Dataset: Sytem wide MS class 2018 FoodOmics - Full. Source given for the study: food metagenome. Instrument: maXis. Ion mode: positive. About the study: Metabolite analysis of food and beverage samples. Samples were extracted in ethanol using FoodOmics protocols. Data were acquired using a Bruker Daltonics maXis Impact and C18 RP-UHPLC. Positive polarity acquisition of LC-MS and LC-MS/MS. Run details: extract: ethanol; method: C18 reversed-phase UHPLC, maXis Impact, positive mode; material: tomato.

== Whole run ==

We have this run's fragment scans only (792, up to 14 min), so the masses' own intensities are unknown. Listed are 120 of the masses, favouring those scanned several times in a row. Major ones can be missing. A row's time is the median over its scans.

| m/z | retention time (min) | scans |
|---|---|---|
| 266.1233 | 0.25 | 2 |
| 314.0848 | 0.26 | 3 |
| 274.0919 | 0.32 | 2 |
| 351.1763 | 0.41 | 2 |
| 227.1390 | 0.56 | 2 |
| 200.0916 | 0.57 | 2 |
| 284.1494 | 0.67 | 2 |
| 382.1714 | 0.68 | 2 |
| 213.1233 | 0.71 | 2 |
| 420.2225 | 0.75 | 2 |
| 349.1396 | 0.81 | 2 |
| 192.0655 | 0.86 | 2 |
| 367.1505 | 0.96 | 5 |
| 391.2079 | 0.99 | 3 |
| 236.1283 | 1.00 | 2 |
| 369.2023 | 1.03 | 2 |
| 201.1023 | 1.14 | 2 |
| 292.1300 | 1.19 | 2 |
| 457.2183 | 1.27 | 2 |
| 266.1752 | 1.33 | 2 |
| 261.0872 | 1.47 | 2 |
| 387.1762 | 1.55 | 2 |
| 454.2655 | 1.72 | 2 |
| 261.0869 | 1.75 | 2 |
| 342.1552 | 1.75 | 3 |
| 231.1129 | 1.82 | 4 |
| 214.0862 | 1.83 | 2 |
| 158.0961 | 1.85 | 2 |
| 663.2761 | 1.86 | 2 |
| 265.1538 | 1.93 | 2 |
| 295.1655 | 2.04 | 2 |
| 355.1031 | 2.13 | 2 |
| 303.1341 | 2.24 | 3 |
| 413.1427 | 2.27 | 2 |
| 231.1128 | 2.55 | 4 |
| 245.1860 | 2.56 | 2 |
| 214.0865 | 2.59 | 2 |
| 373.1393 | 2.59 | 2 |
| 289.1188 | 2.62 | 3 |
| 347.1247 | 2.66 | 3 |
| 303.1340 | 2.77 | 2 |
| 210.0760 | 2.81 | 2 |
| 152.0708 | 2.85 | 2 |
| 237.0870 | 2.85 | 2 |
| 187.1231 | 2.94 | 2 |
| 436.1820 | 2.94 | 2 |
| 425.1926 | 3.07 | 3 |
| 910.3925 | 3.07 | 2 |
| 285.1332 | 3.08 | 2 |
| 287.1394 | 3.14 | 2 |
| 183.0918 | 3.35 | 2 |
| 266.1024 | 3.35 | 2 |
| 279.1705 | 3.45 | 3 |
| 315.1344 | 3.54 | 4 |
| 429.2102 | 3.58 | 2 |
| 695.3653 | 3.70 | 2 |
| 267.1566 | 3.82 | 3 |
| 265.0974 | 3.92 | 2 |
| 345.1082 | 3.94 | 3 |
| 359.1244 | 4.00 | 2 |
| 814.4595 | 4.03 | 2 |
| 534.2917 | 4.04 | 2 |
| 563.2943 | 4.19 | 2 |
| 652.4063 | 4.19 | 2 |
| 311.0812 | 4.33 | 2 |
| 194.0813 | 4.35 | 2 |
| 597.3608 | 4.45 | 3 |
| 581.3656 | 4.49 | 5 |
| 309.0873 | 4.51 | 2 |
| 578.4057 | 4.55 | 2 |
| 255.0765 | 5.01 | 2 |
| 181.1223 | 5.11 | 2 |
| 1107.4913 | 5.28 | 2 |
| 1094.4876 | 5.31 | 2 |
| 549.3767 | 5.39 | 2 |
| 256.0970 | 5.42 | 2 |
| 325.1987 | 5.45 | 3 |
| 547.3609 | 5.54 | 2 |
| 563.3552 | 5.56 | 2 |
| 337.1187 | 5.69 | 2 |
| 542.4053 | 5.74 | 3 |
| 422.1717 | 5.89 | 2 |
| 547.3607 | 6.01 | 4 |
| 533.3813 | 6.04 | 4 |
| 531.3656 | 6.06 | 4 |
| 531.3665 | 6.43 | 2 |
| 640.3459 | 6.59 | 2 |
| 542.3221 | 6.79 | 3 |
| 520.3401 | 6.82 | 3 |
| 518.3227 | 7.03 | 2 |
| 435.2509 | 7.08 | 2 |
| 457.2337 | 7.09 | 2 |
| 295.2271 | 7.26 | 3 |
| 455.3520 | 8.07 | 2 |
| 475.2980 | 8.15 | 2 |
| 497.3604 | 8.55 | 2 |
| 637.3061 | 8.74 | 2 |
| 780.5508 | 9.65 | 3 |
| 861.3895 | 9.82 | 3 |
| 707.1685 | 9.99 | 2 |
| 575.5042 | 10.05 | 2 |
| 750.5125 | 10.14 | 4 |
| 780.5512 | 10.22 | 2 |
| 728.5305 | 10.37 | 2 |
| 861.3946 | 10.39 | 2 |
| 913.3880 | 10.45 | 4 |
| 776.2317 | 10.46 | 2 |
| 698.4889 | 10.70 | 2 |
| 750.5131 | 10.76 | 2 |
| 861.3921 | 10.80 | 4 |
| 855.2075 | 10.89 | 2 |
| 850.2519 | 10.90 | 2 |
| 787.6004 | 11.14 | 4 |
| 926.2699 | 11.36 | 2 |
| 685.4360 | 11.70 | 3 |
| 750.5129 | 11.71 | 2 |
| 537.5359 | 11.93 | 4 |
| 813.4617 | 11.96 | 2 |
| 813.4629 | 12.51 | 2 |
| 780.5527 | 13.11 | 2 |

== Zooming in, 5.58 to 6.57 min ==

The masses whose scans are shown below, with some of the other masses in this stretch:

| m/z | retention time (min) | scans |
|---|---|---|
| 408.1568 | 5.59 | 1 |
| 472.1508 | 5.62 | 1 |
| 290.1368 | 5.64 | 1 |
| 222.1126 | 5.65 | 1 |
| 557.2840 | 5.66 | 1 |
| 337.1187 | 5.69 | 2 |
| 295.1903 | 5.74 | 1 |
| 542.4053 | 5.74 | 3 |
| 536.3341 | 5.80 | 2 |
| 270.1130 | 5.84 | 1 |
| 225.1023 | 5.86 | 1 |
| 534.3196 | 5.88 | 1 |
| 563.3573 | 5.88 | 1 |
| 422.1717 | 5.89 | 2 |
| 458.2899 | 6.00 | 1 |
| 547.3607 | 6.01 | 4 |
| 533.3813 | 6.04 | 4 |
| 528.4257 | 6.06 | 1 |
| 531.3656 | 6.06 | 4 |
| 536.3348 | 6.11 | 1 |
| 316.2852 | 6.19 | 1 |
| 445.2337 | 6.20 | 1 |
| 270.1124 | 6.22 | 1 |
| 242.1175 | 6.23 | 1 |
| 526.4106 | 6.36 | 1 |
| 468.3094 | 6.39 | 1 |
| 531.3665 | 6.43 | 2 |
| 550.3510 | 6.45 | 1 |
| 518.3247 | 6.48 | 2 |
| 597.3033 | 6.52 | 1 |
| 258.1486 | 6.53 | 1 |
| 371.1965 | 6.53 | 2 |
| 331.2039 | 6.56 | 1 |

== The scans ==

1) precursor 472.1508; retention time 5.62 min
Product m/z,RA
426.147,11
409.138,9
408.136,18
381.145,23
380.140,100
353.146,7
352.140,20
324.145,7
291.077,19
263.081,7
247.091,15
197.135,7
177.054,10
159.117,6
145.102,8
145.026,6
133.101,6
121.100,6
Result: Best ion formula, uncertain: C26H22N3O6+.
Peak assignments: 133.101 C10H13+ | 159.117 C12H15+ | 177.054 C10H9O3+ | 263.081 C16H11N2O2+ | 291.077 C17H11N2O3+ | 380.140 C24H18N3O2+ | 426.147 C25H20N3O4+

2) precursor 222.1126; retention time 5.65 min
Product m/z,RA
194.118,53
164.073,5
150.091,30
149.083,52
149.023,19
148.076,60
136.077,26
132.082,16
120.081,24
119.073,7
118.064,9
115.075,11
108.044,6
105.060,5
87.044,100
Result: Likely formula C12H15NO3 ([M+H]+, ion C12H16NO3+).
Peak assignments: 87.044 C4H7O2+ | 108.044 C6H6NO+ | 115.075 C6H11O2+ | 118.064 C8H8N+ | 120.081 C8H10N+ | 132.082 C9H10N+ | 148.076 C9H10NO+ | 149.023 C8H5O3+ | 149.083 C9H11NO+• | 150.091 C9H12NO+ | 194.118 C11H16NO2+

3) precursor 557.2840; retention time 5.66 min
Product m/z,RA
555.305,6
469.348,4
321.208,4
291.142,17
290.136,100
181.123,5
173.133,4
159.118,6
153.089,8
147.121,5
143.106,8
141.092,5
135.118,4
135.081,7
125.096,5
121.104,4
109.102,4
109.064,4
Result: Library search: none. Formula: undetermined. Fragments with one fitting formula: 135.081 C9H11O+, 125.096 C8H13O+.

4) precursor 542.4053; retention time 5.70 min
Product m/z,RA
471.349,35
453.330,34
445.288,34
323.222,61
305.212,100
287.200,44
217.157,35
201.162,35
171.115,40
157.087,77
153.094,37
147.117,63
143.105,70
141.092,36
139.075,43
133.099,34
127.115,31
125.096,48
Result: Best ion formula, uncertain: C30H56NO7+.

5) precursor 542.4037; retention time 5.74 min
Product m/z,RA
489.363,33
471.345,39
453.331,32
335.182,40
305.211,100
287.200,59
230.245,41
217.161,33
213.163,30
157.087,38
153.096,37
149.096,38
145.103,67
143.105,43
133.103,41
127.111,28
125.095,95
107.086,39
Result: Best ion formula, uncertain: C30H56NO7+. This scan alone may not settle the call. Some main peaks are unassigned, so the spectrum may be mixed.

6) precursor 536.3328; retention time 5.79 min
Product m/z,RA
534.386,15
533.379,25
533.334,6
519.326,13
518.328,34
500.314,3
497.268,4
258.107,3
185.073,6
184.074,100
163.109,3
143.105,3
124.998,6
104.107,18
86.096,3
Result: Likely formula C26H50NO8P ([M+H]+, ion C26H51NO8P+). Class: Glycerophospholipids. This scan alone may not settle the call.
Peak assignments: 104.107 C5H14NO+ | 184.074 C5H15NO4P+

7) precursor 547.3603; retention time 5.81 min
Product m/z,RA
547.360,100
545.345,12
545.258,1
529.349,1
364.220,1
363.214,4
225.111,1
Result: Best ion formula, uncertain: C30H52NaO7+.

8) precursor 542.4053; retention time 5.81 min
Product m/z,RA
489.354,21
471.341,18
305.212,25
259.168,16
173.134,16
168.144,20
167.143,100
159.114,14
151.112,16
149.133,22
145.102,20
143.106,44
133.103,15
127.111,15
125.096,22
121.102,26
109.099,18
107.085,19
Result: Best ion formula, uncertain: C30H56NO7+.
Peak assignments: 107.085 C8H11+ | 125.096 C8H13O+ | 127.111 C8H15O+ | 143.106 C8H15O2+ | 145.102 C11H13+ | 149.133 C11H17+ | 151.112 C10H15O+ | 167.143 C11H19O+ | 259.168 C17H23O2+

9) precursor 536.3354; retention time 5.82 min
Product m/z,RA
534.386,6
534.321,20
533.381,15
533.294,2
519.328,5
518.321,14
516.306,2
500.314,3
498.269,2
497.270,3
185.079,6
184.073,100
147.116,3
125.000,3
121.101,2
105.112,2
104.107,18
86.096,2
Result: A weak lead: LPC 18:2;O, C26H50NO8P, [M+H]+.
Peak assignments: 104.107 C5H14NO+ | 184.073 C5H15NO4P+

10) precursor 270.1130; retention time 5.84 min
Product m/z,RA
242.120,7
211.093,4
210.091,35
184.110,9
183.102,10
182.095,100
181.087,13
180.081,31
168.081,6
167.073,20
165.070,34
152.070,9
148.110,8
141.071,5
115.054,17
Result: Likely formula C16H15NO3 ([M+H]+, ion C16H16NO3+).
Peak assignments: 115.054 C9H7+ | 141.071 C11H9+ | 152.070 C8H10NO2+ | 165.070 C13H9+ | 167.073 C12H9N+• | 168.081 C12H10N+ | 180.081 C13H10N+ | 210.091 C14H12NO+

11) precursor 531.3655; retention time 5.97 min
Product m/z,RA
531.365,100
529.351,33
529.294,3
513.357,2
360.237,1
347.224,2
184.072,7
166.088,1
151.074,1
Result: Best ion formula, uncertain: C30H52NaO6+.

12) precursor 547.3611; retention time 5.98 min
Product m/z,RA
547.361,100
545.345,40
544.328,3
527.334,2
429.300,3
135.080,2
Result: Best ion formula, uncertain: C30H52NaO7+.

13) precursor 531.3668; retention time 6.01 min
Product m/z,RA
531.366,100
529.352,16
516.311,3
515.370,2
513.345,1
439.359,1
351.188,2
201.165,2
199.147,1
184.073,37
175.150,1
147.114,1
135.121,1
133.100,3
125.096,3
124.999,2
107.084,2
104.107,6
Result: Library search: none. Formula: undetermined. Fragments with one fitting formula: 133.100 C10H13+, 125.096 C8H13O+, 104.107 C5H14NO+. Possible markers: 104.107 (choline).

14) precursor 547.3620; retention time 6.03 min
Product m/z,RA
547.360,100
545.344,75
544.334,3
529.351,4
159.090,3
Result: Best ion formula, uncertain: C30H52NaO7+.

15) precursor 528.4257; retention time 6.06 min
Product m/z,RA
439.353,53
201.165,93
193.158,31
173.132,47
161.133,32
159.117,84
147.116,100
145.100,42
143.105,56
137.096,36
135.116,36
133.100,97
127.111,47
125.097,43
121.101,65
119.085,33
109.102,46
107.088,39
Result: Best ion formula, uncertain: C30H58NO6+. This spectrum alone may not be enough to confirm it.

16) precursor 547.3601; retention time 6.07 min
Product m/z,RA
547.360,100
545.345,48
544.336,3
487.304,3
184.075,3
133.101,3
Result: Best ion formula, uncertain: C30H52NaO7+.

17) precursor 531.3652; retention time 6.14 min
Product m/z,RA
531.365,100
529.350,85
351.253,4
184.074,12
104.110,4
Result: Best ion formula, uncertain: C30H52NaO6+.

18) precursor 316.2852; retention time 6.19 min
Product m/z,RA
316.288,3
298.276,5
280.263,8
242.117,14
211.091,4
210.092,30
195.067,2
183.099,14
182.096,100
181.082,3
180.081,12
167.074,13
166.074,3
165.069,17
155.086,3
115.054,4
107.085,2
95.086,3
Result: Best ion formula, uncertain: C18H38NO3+. This spectrum alone may not be enough to confirm it. Some main peaks are unassigned, so the spectrum may be mixed.

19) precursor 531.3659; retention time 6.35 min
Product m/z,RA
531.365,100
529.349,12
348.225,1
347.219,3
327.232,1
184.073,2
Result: Best ion formula, uncertain: C30H52NaO6+.

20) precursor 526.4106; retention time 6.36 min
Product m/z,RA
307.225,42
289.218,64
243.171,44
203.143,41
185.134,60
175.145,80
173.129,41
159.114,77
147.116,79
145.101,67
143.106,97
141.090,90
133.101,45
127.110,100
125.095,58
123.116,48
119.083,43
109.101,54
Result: Best ion formula, uncertain: C30H56NO6+.

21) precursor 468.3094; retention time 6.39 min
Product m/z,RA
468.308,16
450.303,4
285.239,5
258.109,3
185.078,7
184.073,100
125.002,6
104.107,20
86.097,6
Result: lysophosphatidylcholine; LPC 14:0; C22H46NO7P; [M+H]+.
Peak assignments: 104.107 C5H14NO+ | 184.073 C5H15NO4P+ | 468.308 C22H47NO7P+ (precursor)

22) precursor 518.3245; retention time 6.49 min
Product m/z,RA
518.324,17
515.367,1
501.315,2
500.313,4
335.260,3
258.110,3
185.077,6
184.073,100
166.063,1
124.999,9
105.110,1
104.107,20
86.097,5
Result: Level 3: LPC 18:3 | C26H48NO7P | [M+H]+.
Peak assignments: 86.097 C5H12N+ | 104.107 C5H14NO+ | 124.999 C2H6O4P+ | 184.073 C5H15NO4P+ | 500.313 C26H47NO6P+ | 518.324 C26H49NO7P+ (precursor)

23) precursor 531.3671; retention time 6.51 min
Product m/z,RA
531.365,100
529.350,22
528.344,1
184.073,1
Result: Best ion formula, uncertain: C30H52NaO6+.

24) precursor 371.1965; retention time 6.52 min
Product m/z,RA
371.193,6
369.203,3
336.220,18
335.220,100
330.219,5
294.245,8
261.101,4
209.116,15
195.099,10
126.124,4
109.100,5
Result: Likely formula C18H33ClO4 ([M+Na]+, ion C18H33ClNaO4+).
Peak assignments: 109.100 C8H13+ | 195.099 C9H16NaO3+ | 209.116 C10H18NaO3+ | 335.220 C18H32NaO4+ | 371.193 C18H33ClNaO4+ (precursor)

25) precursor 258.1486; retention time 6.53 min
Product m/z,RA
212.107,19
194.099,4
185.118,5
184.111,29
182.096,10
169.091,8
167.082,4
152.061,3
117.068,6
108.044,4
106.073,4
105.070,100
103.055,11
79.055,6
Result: Likely formula C16H19NO2 ([M+H]+, ion C16H20NO2+).
Peak assignments: 79.055 C6H7+ | 103.055 C8H7+ | 105.070 C8H9+ | 108.044 C6H6NO+ | 182.096 C13H12N+ | 184.111 C13H14N+ | 212.107 C14H14NO+

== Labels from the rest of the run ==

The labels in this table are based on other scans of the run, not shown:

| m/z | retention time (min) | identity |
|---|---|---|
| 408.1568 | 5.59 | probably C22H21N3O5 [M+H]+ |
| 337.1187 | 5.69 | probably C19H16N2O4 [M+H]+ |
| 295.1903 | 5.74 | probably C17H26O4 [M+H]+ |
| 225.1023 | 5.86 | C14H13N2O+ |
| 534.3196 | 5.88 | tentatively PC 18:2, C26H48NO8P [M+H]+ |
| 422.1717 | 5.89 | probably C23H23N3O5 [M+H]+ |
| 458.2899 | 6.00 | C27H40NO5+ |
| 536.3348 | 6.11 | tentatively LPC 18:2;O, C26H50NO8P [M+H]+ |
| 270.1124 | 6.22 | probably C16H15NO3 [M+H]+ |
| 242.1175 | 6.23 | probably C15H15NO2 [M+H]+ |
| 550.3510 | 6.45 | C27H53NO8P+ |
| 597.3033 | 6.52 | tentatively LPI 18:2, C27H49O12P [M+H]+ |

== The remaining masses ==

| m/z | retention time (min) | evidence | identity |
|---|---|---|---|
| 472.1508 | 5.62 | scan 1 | tentatively C26H22N3O6+ |
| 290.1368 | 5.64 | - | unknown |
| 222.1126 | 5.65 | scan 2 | probably C12H15NO3 [M+H]+ |
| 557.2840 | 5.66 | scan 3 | unknown |
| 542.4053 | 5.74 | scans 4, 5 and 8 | tentatively C30H56NO7+ |
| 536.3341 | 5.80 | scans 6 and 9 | tentatively LPC 18:2;O, C26H50NO8P [M+H]+ |
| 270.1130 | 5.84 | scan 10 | probably C16H15NO3 [M+H]+ |
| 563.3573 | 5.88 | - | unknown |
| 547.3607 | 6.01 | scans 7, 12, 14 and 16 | tentatively C30H52NaO7+ |
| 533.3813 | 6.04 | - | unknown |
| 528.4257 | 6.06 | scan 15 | tentatively C30H58NO6+ |
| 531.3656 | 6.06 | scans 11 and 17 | tentatively C30H52NaO6+ |
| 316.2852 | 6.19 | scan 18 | tentatively C18H38NO3+ (the spectrum may be mixed) |
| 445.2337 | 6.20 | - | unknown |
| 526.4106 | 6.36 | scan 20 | tentatively C30H56NO6+ |
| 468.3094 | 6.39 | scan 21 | LPC 14:0, C22H46NO7P [M+H]+ |
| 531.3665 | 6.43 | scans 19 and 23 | tentatively C30H52NaO6+ |
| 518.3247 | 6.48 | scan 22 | LPC 18:3, C26H48NO7P [M+H]+ |
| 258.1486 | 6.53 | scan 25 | probably C16H19NO2 [M+H]+ |
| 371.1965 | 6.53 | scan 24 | probably C18H33ClO4 [M+Na]+ |
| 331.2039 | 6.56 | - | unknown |